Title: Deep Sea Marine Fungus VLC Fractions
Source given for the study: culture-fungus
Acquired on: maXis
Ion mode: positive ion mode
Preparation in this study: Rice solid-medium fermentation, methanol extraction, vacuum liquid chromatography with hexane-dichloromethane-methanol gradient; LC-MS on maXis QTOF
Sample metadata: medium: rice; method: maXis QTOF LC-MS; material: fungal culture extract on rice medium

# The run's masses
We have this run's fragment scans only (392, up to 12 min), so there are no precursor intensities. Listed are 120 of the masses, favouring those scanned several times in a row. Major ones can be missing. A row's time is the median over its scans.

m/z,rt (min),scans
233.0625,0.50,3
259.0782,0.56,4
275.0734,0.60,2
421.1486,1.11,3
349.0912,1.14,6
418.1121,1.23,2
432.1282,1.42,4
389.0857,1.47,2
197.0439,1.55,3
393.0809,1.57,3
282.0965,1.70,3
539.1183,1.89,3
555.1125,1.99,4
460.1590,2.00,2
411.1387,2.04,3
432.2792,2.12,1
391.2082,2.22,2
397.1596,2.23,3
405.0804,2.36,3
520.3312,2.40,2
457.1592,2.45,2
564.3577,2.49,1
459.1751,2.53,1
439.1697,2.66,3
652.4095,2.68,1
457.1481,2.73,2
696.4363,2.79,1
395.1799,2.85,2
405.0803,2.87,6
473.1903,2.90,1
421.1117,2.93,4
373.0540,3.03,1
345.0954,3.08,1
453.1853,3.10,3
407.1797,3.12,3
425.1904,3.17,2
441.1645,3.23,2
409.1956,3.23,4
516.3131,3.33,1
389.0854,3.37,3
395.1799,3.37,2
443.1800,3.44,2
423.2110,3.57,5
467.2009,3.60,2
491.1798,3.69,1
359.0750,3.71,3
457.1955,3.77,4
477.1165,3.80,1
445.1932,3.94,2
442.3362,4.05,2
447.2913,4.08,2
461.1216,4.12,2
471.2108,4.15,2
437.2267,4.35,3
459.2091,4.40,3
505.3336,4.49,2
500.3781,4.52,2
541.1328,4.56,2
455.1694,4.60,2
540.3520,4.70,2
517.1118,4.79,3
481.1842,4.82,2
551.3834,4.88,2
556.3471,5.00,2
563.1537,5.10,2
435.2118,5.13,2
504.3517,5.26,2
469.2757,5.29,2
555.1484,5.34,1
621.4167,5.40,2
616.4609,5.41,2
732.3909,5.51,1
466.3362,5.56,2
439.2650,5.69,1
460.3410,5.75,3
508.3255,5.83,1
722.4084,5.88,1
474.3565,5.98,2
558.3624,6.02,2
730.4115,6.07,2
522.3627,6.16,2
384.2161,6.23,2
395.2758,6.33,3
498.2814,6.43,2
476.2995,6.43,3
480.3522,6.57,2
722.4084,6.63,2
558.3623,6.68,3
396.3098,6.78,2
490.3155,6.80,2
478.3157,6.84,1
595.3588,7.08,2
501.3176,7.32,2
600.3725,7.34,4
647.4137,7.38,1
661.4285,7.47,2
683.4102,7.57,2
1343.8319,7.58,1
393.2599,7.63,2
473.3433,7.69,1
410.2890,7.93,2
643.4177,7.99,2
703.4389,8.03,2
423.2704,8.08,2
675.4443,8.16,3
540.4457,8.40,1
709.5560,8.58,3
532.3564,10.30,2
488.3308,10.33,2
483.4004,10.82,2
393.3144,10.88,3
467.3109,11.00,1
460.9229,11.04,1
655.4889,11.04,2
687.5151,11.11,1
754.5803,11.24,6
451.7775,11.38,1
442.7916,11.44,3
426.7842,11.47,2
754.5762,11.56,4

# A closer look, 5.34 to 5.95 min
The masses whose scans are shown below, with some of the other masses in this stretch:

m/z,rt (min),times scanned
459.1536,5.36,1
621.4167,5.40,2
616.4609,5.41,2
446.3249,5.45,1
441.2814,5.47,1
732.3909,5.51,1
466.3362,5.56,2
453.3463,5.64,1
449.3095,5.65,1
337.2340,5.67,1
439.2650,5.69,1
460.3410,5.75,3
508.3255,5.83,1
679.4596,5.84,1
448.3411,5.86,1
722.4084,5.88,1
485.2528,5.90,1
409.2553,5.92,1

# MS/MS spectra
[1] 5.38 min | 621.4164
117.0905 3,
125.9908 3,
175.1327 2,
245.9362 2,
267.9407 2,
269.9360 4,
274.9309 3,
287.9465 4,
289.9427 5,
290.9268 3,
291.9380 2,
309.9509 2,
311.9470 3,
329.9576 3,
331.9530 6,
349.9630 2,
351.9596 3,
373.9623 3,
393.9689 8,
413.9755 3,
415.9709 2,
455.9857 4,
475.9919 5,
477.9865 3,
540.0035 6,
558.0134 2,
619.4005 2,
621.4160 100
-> Composition C30H62NaO11+; not identified further. Another ion of the same compound would help confirm this.

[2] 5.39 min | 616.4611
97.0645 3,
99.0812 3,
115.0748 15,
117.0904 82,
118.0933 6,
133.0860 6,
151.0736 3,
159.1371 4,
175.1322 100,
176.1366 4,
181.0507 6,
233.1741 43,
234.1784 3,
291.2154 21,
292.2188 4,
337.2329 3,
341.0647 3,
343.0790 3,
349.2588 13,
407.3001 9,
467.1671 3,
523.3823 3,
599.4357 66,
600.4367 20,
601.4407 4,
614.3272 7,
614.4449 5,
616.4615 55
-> Likely PPG (10), CC(O)COC(C)COC(C)COC(C)COC(C)COC(C)COC(C)COC(C)COC(C)COC(C)CO (C30H62O11, [M+NH4]+). Estimated probability 0.74.
Assigned peaks:
  115.0748 = C6H11O2+
  117.0904 = C6H13O2+
  133.0860 = C6H13O3+
  175.1322 = C9H19O3+
  233.1741 = C12H25O4+
  291.2154 = C15H31O5+
  599.4357 = C30H63O11+ (loss of NH3)
  616.4615 = precursor
Candidates for C30H62O11 [M+NH4]+, with the chance of each:
  PPG (10), CC(O)COC(C)COC(C)COC(C)COC(C)COC(C)COC(C)COC(C)COC(C)COC(C)CO, p=0.74
  CC(O)COC(C)COC(C)COC(C)COC(C)COCC(C)OCC(C)OCC(C)OCC(C)OCC(C)O, p=0.07
  not listed, p=0.19

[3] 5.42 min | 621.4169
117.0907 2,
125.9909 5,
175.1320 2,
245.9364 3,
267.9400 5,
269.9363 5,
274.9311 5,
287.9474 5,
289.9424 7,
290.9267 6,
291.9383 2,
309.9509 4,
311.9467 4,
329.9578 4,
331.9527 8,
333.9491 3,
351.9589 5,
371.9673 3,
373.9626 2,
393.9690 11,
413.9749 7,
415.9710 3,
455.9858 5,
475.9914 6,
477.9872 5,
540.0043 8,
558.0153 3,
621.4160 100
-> Comes out with scan 2, and together they fit one molecule, C30H62O11, as [M+NH4]+ there and [M+Na]+ here. So this ion is probably C30H62NaO11+.

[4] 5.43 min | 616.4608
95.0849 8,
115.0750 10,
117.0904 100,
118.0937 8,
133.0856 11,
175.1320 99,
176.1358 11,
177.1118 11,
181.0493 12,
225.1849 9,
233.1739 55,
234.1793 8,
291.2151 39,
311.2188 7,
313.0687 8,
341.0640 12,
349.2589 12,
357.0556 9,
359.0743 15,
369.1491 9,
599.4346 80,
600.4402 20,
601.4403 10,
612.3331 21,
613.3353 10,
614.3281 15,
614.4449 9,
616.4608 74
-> Likely PPG (10), CC(O)COC(C)COC(C)COC(C)COC(C)COC(C)COC(C)COC(C)COC(C)COC(C)CO (C30H62O11, [M+NH4]+). Estimated probability 0.80.
Assigned peaks:
  95.0849 = C7H11+
  115.0750 = C6H11O2+
  117.0904 = C6H13O2+
  133.0856 = C6H13O3+
  175.1320 = C9H19O3+
  177.1118 = C8H17O4+
  225.1849 = C14H25O2+
  233.1739 = C12H25O4+
  291.2151 = C15H31O5+
  599.4346 = C30H63O11+ (loss of NH3)
  616.4608 = precursor
Candidates for C30H62O11 [M+NH4]+, with the chance of each:
  PPG (10), CC(O)COC(C)COC(C)COC(C)COC(C)COC(C)COC(C)COC(C)COC(C)COC(C)CO, p=0.80
  not listed, p=0.20

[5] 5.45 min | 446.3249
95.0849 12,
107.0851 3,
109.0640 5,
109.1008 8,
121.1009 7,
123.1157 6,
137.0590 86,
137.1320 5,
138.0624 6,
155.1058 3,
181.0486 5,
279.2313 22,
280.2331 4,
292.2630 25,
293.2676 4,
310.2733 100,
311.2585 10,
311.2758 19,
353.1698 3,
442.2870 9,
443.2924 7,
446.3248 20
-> Best ion formula, uncertain: C27H44NO4+. Estimated probability 0.89.
Assigned peaks:
  95.0849 = C7H11+
  109.0640 = C7H9O+
  109.1008 = C8H13+
  121.1009 = C9H13+
  123.1157 = C9H15+
  137.0590 = C8H9O2+
  137.1320 = C10H17+
  279.2313 = C18H31O2+
  292.2630 = C19H34NO+
  310.2733 = C19H36NO2+
  446.3248 = precursor

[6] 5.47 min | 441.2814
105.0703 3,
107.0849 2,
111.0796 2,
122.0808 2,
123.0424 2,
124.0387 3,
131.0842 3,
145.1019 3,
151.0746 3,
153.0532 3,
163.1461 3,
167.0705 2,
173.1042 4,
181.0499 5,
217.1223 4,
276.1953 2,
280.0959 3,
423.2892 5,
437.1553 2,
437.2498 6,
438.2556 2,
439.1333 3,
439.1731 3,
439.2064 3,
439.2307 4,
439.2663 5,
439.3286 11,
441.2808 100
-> Small ions: 124.0387 C6H6NO2+, 122.0808 C4H12NO3+, 111.0796 C7H11O+, 107.0849 C8H11+.

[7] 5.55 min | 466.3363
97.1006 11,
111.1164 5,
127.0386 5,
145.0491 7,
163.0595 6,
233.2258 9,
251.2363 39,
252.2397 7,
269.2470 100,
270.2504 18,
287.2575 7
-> Likely formula C23H44O8 ([M+NH4]+, ion C23H48NO8+). Estimated probability 0.98.
Assigned peaks:
  97.1006 = C7H13+
  111.1164 = C8H15+
  127.0386 = C6H7O3+
  145.0491 = C6H9O4+
  163.0595 = C6H11O5+
  233.2258 = C17H29+
  251.2363 = C17H31O+
  269.2470 = C17H33O2+
  287.2575 = C17H35O3+

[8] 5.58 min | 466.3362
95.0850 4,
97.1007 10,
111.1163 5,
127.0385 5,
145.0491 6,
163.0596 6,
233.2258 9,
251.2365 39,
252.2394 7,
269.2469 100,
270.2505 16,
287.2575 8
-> Likely formula C23H44O8 ([M+NH4]+, ion C23H48NO8+). Estimated probability 0.98.
Assigned peaks:
  97.1007 = C7H13+
  111.1163 = C8H15+
  127.0385 = C6H7O3+
  145.0491 = C6H9O4+
  163.0596 = C6H11O5+
  233.2258 = C17H29+
  251.2365 = C17H31O+
  269.2469 = C17H33O2+
  287.2575 = C17H35O3+

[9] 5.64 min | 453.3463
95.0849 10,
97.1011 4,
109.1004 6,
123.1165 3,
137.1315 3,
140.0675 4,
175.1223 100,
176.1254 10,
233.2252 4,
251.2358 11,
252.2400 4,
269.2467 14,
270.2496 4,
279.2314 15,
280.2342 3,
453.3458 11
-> Best ion formula, uncertain: C29H45N2O2+. Estimated probability 0.82.
Assigned peaks:
  95.0849 = C7H11+
  109.1004 = C8H13+
  175.1223 = C11H15N2+
  233.2252 = C17H29+
  251.2358 = C17H31O+
  269.2467 = C17H33O2+
  279.2314 = C18H31O2+
  453.3458 = precursor

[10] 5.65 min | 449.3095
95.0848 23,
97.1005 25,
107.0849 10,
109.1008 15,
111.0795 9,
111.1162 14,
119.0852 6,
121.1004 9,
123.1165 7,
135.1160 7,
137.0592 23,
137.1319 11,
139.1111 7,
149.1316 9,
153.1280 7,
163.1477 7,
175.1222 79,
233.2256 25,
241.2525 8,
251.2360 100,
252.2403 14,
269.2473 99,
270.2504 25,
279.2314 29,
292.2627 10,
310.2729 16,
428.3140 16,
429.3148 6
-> Best ion formula, uncertain: C23H45O8+. Estimated probability 0.51.
Assigned peaks:
  95.0848 = C7H11+
  97.1005 = C7H13+
  107.0849 = C8H11+
  109.1008 = C8H13+
  111.0795 = C7H11O+
  111.1162 = C8H15+
  119.0852 = C9H11+
  121.1004 = C9H13+
  123.1165 = C9H15+
  135.1160 = C10H15+
  137.0592 = C8H9O2+
  137.1319 = C10H17+
  139.1111 = C9H15O+
  149.1316 = C11H17+
  163.1477 = C12H19+
  233.2256 = C17H29+
  241.2525 = C16H33O+
  251.2360 = C17H31O+
  269.2473 = C17H33O2+

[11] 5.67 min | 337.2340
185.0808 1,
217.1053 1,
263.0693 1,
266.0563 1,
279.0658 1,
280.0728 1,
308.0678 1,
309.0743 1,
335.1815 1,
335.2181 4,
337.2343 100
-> Best ion formula, uncertain: C18H34NaO4+.

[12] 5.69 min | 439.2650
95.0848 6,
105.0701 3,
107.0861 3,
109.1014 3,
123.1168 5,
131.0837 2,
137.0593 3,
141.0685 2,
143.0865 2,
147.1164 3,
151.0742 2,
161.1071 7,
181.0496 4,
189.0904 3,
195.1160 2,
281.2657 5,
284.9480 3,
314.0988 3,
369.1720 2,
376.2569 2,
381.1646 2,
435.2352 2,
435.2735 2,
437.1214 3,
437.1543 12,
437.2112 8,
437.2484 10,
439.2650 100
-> Small ions: 161.1071 C10H13N2+, 147.1164 C11H15+, 137.0593 C8H9O2+, 123.1168 C9H15+, 105.0701 C8H9+, 95.0848 C7H11+.

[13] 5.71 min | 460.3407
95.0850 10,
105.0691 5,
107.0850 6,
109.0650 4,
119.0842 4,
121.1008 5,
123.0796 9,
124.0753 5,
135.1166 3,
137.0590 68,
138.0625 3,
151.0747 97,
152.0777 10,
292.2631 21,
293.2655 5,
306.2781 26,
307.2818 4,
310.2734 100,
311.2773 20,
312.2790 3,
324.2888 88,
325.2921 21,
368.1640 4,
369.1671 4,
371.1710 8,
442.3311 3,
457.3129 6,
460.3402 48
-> Composition C28H46NO4+; not identified further. Estimated probability 1.00.
Assigned peaks:
  95.0850 = C7H11+
  105.0691 = C8H9+
  107.0850 = C8H11+
  109.0650 = C7H9O+
  121.1008 = C9H13+
  123.0796 = C8H11O+
  124.0753 = C7H10NO+
  137.0590 = C8H9O2+
  151.0747 = C9H11O2+
  292.2631 = C19H34NO+
  306.2781 = C20H36NO+
  310.2734 = C19H36NO2+
  324.2888 = C20H38NO2+
  460.3402 = precursor

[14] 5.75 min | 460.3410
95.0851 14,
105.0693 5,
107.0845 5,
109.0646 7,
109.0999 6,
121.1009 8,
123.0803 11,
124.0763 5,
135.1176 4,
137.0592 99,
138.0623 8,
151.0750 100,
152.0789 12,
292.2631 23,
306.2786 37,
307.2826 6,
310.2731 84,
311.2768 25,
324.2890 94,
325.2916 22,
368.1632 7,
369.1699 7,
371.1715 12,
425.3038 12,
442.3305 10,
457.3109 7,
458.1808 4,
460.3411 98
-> Composition C28H46NO4+; not identified further. Estimated probability 1.00.
Assigned peaks:
  95.0851 = C7H11+
  105.0693 = C8H9+
  107.0845 = C8H11+
  109.0646 = C7H9O+
  109.0999 = C8H13+
  121.1009 = C9H13+
  123.0803 = C8H11O+
  137.0592 = C8H9O2+
  151.0750 = C9H11O2+
  292.2631 = C19H34NO+
  306.2786 = C20H36NO+
  310.2731 = C19H36NO2+
  324.2890 = C20H38NO2+
  425.3038 = C28H41O3+ (loss of H2O + NH3)
  442.3305 = C28H44NO3+ (loss of H2O)
  460.3411 = precursor

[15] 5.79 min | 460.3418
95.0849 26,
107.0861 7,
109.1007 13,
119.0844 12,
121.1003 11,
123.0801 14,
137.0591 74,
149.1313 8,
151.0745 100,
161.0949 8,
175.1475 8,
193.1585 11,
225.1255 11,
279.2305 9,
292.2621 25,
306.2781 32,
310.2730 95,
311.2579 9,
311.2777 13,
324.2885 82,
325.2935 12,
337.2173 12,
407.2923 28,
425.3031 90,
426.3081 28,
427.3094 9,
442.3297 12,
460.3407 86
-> Composition C28H46NO4+; not identified further. Estimated probability 1.00.
Assigned peaks:
  95.0849 = C7H11+
  107.0861 = C8H11+
  109.1007 = C8H13+
  119.0844 = C9H11+
  121.1003 = C9H13+
  123.0801 = C8H11O+
  137.0591 = C8H9O2+
  149.1313 = C11H17+
  151.0745 = C9H11O2+
  161.0949 = C11H13O+
  175.1475 = C13H19+
  193.1585 = C13H21O+
  279.2305 = C18H31O2+
  292.2621 = C19H34NO+
  306.2781 = C20H36NO+
  310.2730 = C19H36NO2+
  311.2579 = C19H35O3+
  324.2885 = C20H38NO2+
  407.2923 = C28H39O2+ (loss of 2 H2O + NH3)
  425.3031 = C28H41O3+ (loss of H2O + NH3)
  442.3297 = C28H44NO3+ (loss of H2O)
  460.3407 = precursor

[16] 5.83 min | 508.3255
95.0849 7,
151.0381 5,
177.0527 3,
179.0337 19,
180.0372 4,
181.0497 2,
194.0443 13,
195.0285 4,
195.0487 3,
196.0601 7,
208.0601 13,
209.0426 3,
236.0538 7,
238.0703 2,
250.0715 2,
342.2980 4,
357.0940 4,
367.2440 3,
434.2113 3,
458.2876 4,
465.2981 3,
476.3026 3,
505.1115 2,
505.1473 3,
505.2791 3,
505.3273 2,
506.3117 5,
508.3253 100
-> Formula candidates: C28H46NO7+ 0.69. Assuming C28H46NO7+: assigned ions: 458.2876 C27H40NO5+, 342.2980 C20H40NO3+, 238.0703 C11H12NO5+, 236.0538 C11H10NO5+, 208.0601 C10H10NO4+, 196.0601 C9H10NO4+, 195.0285 C9H7O5+, 194.0443 C9H8NO4+, 151.0381 C8H7O3+, 95.0849 C7H11+.

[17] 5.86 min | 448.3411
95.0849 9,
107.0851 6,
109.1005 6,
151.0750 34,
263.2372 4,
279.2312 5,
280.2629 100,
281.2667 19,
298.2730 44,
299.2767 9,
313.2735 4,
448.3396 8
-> Precursor ion composition C27H46NO4+; no structure assigned.
Assigned peaks:
  95.0849 = C7H11+
  107.0851 = C8H11+
  109.1005 = C8H13+
  151.0750 = C9H11O2+
  279.2312 = C18H31O2+
  280.2629 = C18H34NO+
  298.2730 = C18H36NO2+
  448.3396 = precursor

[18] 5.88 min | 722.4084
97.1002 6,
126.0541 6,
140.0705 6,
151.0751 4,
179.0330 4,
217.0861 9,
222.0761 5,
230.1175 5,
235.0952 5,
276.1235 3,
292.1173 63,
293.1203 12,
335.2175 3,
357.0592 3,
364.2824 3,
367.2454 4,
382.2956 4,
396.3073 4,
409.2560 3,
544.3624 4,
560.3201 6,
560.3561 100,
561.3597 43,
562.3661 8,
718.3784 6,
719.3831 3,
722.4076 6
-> Losses from the precursor: C6H10O5 to 560.3561. Small ions: 140.0705 C7H10NO2+, 126.0541 C6H8NO2+.

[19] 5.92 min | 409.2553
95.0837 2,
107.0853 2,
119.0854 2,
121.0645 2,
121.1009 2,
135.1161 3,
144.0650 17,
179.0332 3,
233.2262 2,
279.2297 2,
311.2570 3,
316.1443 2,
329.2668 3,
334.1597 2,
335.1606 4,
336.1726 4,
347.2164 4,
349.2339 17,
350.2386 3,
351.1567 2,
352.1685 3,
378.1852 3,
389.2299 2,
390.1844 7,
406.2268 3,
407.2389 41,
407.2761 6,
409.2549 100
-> Losses from the precursor: C2H4O2 to 349.2339. Small ions: 144.0650 C6H10NO3+, 135.1161 C10H15+, 121.1009 C9H13+, 121.0645 C8H9O+.

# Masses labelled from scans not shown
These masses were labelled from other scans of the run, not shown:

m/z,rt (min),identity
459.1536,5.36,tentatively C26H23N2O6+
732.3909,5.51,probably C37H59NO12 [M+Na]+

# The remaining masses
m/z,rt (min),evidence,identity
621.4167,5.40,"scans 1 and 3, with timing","probably [M+Na]+ of the molecule that gives 616.4609 (likely PPG (10)), usually a lab contaminant"
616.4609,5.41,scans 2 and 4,"likely PPG (10), C30H62O11 [M+NH4]+, usually a lab contaminant"
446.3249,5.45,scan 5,tentatively C27H44NO4+
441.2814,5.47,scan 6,unassigned
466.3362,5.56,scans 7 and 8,probably C23H44O8 [M+NH4]+
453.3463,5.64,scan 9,tentatively C29H45N2O2+
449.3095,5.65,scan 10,tentatively C23H45O8+
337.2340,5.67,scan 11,tentatively C18H34NaO4+
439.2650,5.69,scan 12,unassigned
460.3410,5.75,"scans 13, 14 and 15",C28H46NO4+
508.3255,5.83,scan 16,unassigned
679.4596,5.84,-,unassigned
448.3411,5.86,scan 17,C27H46NO4+
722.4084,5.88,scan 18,unassigned
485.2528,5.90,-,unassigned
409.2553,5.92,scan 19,unassigned

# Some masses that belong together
- At 5.41 min, 2 masses probably come from one molecule, likely PPG (10) (C30H62O11), usually a lab contaminant: 616.4609 [M+NH4]+ and 621.4167 [M+Na]+.